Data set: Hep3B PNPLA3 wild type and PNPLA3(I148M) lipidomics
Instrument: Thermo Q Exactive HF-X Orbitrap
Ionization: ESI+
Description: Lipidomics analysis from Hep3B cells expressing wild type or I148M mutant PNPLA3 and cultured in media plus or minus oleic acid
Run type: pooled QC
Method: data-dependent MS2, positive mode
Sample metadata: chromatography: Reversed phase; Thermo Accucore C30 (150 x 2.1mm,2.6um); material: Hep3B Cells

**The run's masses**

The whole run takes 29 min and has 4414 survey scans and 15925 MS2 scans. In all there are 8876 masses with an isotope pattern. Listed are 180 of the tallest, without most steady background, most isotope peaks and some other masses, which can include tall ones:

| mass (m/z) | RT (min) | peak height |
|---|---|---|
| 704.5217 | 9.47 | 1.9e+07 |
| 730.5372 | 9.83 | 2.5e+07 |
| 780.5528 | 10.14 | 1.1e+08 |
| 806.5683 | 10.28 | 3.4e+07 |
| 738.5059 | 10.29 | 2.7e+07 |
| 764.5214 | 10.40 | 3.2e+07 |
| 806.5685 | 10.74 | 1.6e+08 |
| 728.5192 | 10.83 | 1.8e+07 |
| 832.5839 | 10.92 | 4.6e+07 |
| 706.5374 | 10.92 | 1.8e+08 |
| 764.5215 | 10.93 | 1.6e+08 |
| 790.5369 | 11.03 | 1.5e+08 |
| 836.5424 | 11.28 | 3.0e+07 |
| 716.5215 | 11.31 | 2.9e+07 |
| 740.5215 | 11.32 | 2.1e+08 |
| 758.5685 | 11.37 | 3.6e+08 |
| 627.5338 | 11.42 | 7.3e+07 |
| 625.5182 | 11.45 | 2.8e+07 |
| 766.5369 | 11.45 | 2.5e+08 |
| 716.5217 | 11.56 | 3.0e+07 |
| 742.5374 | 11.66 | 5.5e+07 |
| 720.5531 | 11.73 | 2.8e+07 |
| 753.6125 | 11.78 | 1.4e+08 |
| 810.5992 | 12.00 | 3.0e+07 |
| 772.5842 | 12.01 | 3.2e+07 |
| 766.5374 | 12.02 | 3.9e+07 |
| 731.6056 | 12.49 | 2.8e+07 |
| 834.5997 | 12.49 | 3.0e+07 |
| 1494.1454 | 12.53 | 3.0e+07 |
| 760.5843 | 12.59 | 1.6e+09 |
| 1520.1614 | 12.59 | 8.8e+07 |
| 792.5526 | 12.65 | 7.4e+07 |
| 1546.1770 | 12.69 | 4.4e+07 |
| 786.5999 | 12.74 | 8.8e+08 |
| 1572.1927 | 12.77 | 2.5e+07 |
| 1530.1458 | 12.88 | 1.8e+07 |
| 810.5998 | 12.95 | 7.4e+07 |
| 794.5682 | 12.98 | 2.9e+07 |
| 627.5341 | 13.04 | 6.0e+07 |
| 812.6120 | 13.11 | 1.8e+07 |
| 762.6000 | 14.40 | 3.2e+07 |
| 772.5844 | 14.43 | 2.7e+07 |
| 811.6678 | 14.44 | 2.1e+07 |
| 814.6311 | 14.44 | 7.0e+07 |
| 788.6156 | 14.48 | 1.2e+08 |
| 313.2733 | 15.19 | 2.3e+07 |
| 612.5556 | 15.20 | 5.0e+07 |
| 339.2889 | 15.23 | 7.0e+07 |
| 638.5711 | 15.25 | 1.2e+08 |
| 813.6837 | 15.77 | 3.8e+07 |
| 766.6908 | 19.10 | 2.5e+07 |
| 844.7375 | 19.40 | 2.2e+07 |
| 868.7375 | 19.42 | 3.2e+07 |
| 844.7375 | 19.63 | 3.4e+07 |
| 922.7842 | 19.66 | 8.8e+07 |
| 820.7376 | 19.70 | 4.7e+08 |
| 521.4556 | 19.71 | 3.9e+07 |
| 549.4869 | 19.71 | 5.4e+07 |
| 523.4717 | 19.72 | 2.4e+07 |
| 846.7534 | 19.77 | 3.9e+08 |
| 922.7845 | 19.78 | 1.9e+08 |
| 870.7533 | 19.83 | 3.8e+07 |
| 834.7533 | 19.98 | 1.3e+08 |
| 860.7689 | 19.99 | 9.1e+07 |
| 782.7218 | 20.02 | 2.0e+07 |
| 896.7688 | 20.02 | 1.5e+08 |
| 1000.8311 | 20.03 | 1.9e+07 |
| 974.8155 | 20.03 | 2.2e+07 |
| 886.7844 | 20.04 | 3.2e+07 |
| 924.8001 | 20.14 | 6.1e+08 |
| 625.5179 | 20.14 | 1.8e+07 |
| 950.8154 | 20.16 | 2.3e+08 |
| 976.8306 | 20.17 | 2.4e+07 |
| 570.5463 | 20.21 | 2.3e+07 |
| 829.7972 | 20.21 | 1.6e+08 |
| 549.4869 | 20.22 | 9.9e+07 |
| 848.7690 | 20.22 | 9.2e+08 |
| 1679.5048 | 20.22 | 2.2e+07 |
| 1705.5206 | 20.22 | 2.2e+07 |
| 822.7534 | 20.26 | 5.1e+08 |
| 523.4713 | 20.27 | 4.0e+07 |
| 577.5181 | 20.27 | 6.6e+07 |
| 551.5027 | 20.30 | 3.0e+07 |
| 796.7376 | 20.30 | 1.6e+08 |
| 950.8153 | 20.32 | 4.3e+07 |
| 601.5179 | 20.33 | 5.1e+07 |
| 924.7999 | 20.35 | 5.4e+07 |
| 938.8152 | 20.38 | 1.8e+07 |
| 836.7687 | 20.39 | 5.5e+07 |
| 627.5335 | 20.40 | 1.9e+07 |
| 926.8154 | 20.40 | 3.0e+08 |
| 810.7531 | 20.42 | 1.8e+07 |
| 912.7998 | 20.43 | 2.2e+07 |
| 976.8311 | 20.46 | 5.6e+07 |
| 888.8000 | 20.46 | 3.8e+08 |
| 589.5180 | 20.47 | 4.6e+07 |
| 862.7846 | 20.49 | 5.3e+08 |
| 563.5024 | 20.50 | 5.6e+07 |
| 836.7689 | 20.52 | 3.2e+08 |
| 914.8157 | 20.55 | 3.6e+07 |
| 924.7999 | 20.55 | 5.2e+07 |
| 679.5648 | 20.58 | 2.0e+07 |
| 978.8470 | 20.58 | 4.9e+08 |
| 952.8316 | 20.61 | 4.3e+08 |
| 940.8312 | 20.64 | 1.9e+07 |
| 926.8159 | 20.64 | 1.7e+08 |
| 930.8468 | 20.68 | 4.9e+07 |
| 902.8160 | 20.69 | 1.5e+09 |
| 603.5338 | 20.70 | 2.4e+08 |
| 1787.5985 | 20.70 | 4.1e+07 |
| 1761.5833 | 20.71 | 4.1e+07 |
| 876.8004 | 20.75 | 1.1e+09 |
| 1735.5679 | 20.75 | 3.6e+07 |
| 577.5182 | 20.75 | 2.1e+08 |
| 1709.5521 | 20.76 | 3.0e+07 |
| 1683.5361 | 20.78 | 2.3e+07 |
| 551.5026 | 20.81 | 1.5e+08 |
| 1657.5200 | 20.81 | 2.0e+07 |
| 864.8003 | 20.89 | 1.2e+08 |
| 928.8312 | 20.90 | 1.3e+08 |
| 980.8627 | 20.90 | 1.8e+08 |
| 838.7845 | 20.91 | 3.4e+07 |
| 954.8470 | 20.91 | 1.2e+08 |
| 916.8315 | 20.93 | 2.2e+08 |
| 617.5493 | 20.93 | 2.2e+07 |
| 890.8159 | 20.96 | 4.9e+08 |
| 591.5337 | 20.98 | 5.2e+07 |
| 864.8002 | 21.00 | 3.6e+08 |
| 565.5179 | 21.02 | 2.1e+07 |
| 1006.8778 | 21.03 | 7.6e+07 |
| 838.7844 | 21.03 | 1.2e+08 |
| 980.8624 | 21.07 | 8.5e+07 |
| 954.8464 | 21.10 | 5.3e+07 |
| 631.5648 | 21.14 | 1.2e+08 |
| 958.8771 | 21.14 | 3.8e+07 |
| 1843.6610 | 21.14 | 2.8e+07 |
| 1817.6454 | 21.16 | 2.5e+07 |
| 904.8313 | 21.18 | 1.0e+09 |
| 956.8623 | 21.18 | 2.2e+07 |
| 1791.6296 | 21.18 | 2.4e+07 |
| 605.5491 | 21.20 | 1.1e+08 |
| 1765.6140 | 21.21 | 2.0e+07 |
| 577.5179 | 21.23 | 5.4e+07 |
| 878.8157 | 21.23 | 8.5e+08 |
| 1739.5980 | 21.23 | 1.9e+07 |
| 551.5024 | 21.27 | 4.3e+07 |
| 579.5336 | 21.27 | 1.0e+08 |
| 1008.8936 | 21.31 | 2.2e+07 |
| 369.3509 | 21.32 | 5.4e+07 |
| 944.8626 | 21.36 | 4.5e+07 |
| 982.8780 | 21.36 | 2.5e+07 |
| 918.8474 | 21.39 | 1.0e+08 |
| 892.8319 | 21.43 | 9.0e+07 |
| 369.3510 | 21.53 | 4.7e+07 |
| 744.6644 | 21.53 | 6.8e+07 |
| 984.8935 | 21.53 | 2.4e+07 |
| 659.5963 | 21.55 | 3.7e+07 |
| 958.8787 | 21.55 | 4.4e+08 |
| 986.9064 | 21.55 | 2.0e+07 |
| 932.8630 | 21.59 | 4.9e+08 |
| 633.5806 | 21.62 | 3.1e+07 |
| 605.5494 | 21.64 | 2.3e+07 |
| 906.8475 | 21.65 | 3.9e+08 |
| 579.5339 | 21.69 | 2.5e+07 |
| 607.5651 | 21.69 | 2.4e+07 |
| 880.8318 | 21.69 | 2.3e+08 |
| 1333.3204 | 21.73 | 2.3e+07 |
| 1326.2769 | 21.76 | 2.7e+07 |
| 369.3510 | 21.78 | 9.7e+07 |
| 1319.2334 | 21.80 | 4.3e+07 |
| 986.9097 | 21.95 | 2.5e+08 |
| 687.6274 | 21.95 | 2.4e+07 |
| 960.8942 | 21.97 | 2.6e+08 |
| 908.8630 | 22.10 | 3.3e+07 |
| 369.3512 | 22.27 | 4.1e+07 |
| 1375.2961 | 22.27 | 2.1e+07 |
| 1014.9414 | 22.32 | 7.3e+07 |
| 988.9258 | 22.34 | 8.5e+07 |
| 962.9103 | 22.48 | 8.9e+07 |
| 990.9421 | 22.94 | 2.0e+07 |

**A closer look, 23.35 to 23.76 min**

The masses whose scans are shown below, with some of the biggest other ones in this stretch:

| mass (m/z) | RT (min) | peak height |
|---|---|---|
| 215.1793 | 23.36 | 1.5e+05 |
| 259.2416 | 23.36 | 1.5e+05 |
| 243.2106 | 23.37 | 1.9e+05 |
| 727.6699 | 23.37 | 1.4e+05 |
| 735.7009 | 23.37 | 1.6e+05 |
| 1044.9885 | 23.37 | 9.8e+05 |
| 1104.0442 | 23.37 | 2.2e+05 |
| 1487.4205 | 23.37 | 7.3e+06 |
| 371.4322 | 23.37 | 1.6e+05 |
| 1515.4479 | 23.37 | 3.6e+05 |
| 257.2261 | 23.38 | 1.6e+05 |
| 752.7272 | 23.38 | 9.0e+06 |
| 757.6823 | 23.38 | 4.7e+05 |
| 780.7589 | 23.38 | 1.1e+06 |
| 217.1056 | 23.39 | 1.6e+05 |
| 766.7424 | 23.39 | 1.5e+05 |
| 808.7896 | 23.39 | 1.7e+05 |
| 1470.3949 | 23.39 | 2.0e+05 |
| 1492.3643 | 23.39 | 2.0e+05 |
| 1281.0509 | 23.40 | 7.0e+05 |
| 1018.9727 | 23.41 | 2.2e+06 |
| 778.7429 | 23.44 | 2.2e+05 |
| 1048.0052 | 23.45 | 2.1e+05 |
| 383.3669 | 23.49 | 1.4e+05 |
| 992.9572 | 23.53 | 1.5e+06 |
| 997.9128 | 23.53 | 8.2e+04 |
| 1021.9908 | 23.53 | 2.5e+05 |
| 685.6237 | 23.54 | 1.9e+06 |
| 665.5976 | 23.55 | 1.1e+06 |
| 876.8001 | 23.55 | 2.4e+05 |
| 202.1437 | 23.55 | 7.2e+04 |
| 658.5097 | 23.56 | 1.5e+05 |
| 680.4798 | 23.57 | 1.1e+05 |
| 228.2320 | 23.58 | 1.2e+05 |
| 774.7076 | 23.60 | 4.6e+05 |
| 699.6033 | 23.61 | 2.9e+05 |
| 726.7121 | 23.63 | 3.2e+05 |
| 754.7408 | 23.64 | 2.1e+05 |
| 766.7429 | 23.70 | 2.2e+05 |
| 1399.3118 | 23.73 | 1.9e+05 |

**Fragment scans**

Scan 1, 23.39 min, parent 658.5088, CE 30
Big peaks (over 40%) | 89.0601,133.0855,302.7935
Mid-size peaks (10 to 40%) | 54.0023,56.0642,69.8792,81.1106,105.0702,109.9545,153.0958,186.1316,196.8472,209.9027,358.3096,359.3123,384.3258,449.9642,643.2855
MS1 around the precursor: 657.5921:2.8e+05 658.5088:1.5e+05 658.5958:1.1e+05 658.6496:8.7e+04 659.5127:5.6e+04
Formula: undetermined. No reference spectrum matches. The spectrum may be mixed.

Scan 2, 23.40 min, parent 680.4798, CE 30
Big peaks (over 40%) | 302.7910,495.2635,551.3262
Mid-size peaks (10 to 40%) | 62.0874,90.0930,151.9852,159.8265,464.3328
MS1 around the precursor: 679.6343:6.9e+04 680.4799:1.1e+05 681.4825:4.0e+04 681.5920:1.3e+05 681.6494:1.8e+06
Ion formula probably C42H67NO4P+. Another ion of the same compound would help confirm this.

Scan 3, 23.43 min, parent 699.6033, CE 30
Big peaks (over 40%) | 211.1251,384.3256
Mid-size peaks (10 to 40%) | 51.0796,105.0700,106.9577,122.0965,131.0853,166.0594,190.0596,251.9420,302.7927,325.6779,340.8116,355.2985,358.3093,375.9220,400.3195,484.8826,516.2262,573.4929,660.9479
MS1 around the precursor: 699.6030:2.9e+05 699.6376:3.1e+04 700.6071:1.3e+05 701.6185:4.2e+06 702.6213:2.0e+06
Formula: undetermined. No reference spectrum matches.

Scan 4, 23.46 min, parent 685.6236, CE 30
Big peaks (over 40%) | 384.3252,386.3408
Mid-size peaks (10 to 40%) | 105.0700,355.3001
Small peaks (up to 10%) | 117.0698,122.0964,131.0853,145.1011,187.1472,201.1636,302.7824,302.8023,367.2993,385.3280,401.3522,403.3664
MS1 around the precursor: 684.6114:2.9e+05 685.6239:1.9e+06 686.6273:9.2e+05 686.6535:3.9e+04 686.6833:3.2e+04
Ion formula probably C44H81N2O3+.

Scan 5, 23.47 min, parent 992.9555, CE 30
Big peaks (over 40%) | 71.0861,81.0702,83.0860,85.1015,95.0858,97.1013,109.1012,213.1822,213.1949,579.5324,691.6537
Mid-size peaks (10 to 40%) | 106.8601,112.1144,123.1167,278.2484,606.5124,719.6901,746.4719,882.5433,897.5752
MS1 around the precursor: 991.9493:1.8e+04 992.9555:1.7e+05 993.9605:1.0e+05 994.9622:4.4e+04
Ion formula probably C63H126NO6+.

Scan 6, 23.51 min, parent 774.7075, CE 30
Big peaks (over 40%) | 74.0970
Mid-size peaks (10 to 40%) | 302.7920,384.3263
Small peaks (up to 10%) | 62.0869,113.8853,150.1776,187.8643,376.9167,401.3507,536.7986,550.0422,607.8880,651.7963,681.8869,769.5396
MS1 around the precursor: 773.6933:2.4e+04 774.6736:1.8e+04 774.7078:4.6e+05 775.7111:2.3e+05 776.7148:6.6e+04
The ion is C51H93NNaO2+. Another ion of the same compound would help confirm this.
Assigned peaks: m/z 74.0970 C4H12N+; m/z 384.3263 C26H42NO+

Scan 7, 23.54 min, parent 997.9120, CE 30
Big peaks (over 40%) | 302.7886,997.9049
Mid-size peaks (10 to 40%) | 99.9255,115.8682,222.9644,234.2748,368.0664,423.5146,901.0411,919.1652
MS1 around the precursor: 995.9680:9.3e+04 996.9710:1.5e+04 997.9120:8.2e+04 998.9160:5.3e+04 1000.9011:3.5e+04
Ion formula probably C63H122NaO6+. Another ion of the same compound would help confirm this. Some main peaks are unassigned, so the spectrum may be mixed.

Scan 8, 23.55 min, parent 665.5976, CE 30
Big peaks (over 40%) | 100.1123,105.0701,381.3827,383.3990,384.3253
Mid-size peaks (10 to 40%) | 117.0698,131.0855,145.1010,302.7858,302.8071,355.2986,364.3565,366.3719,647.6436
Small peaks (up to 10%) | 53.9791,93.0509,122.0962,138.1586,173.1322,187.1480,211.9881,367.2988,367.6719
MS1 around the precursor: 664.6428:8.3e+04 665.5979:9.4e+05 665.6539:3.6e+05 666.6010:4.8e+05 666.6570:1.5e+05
Formula: undetermined. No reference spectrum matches.

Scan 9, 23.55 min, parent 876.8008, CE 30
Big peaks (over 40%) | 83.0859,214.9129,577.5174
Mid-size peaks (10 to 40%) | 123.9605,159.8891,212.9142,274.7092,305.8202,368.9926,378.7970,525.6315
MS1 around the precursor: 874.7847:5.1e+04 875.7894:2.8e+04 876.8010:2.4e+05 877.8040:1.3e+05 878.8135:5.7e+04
The ion is C55H106NO6+. Some main peaks are unassigned, so the spectrum may be mixed.

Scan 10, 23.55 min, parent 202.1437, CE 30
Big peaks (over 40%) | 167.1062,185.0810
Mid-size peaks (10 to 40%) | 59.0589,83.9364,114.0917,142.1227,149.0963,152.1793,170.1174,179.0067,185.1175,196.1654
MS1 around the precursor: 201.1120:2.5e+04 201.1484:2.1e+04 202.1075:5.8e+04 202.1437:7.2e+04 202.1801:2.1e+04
The ion is C10H20NO3+.
Assigned peaks: m/z 149.0963 C10H13O+ loss of 2 H2O + NH3; m/z 167.1062 C10H15O2+ loss of H2O + NH3; m/z 170.1174 C9H16NO2+ loss of CH4O; m/z 185.1175 C10H17O3+ loss of NH3

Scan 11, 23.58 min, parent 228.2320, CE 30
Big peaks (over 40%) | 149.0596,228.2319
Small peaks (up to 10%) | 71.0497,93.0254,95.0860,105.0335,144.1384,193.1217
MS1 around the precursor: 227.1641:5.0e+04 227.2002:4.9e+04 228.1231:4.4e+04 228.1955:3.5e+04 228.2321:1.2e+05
Formula: undetermined. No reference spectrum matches.

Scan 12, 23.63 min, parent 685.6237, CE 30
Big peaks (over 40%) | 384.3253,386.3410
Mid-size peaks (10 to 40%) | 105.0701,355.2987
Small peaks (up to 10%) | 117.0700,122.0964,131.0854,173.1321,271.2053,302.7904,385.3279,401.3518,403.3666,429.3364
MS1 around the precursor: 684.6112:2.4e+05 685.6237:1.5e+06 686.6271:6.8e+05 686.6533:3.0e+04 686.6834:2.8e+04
Ion formula probably C44H81N2O3+.

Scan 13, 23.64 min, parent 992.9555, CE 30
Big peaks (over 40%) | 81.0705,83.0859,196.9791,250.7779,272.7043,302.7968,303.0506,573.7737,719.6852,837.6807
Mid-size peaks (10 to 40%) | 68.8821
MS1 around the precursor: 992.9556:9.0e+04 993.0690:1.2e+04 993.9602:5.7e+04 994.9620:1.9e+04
Ion formula probably C63H126NO6+. A better scan would help confirm this. Some main peaks are unassigned, so the spectrum may be mixed.

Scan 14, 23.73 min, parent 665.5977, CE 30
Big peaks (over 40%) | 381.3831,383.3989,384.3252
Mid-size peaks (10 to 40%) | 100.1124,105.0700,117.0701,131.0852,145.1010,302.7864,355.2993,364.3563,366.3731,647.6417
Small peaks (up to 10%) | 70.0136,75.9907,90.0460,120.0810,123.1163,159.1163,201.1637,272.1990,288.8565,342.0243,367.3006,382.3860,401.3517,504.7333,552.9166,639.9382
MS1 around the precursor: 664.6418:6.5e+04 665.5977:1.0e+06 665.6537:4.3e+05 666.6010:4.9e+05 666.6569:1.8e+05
Formula: undetermined. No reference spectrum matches.

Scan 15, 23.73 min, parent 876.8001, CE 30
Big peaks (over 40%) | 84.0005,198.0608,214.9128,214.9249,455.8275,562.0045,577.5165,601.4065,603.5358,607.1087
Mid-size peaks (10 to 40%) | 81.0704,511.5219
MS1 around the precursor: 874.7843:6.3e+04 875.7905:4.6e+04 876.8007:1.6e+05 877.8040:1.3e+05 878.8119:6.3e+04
Ion formula probably C55H106NO6+. Some main peaks are unassigned, so the spectrum may be mixed.

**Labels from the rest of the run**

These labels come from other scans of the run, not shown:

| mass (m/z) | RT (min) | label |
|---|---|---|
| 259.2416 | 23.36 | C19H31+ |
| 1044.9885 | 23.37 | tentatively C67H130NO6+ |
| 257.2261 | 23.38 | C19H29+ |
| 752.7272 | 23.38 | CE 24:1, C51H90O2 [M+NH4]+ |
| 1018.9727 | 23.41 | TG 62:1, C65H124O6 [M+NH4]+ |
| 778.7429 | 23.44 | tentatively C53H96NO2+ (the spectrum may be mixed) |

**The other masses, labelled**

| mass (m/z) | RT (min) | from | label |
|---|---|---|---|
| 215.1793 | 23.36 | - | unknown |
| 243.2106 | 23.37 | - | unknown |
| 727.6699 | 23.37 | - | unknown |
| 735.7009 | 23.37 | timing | probably [M+H]+ of the molecule that gives 752.7272 (CE 24:1) |
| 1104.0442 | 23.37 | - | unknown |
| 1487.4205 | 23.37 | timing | probably [2M+NH4]+ of the molecule that gives 752.7272 (CE 24:1) |
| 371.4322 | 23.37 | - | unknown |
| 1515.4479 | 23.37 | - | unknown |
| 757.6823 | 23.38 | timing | probably [M+Na]+ of the molecule that gives 752.7272 (CE 24:1) |
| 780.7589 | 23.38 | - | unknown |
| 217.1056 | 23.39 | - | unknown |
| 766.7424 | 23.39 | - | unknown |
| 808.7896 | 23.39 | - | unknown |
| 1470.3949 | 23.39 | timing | probably [2M+H]+ of the molecule that gives 752.7272 (CE 24:1) |
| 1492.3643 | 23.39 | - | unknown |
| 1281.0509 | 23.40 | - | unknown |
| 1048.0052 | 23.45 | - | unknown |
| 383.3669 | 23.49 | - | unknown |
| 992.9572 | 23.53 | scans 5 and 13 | tentatively C63H126NO6+ |
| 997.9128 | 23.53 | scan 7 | tentatively C63H122NaO6+ (the spectrum may be mixed) |
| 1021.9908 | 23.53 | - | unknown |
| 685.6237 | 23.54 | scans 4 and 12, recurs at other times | tentatively C44H81N2O3+ (perhaps background, or a peak's tail) |
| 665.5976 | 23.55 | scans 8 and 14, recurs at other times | unknown (perhaps background, or a peak's tail) |
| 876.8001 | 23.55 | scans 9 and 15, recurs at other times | probably C55H106NO6+ (the spectrum may be mixed) (perhaps background, or a peak's tail) |
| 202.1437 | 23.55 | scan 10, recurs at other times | C10H20NO3+ (perhaps background, or a peak's tail) |
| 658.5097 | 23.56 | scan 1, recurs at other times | unknown (perhaps background, or a peak's tail) |
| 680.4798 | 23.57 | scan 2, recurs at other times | tentatively C42H67NO4P+ (perhaps background, or a peak's tail) |
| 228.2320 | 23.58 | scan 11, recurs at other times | unknown (perhaps background, or a peak's tail) |
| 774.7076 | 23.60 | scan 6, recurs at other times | probably C51H93NNaO2+ (perhaps background, or a peak's tail) |
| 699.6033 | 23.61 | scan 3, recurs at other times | unknown (perhaps background, or a peak's tail) |
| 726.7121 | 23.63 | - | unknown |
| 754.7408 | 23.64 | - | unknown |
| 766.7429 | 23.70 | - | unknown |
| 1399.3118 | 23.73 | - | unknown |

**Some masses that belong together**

- At 23.38 min, 5 masses probably come from one molecule, CE 24:1 (C51H90O2): 752.7272 [M+NH4]+, 735.7009 [M+H]+, 757.6823 [M+Na]+, 1470.3949 [2M+H]+ and 1487.4205 [2M+NH4]+.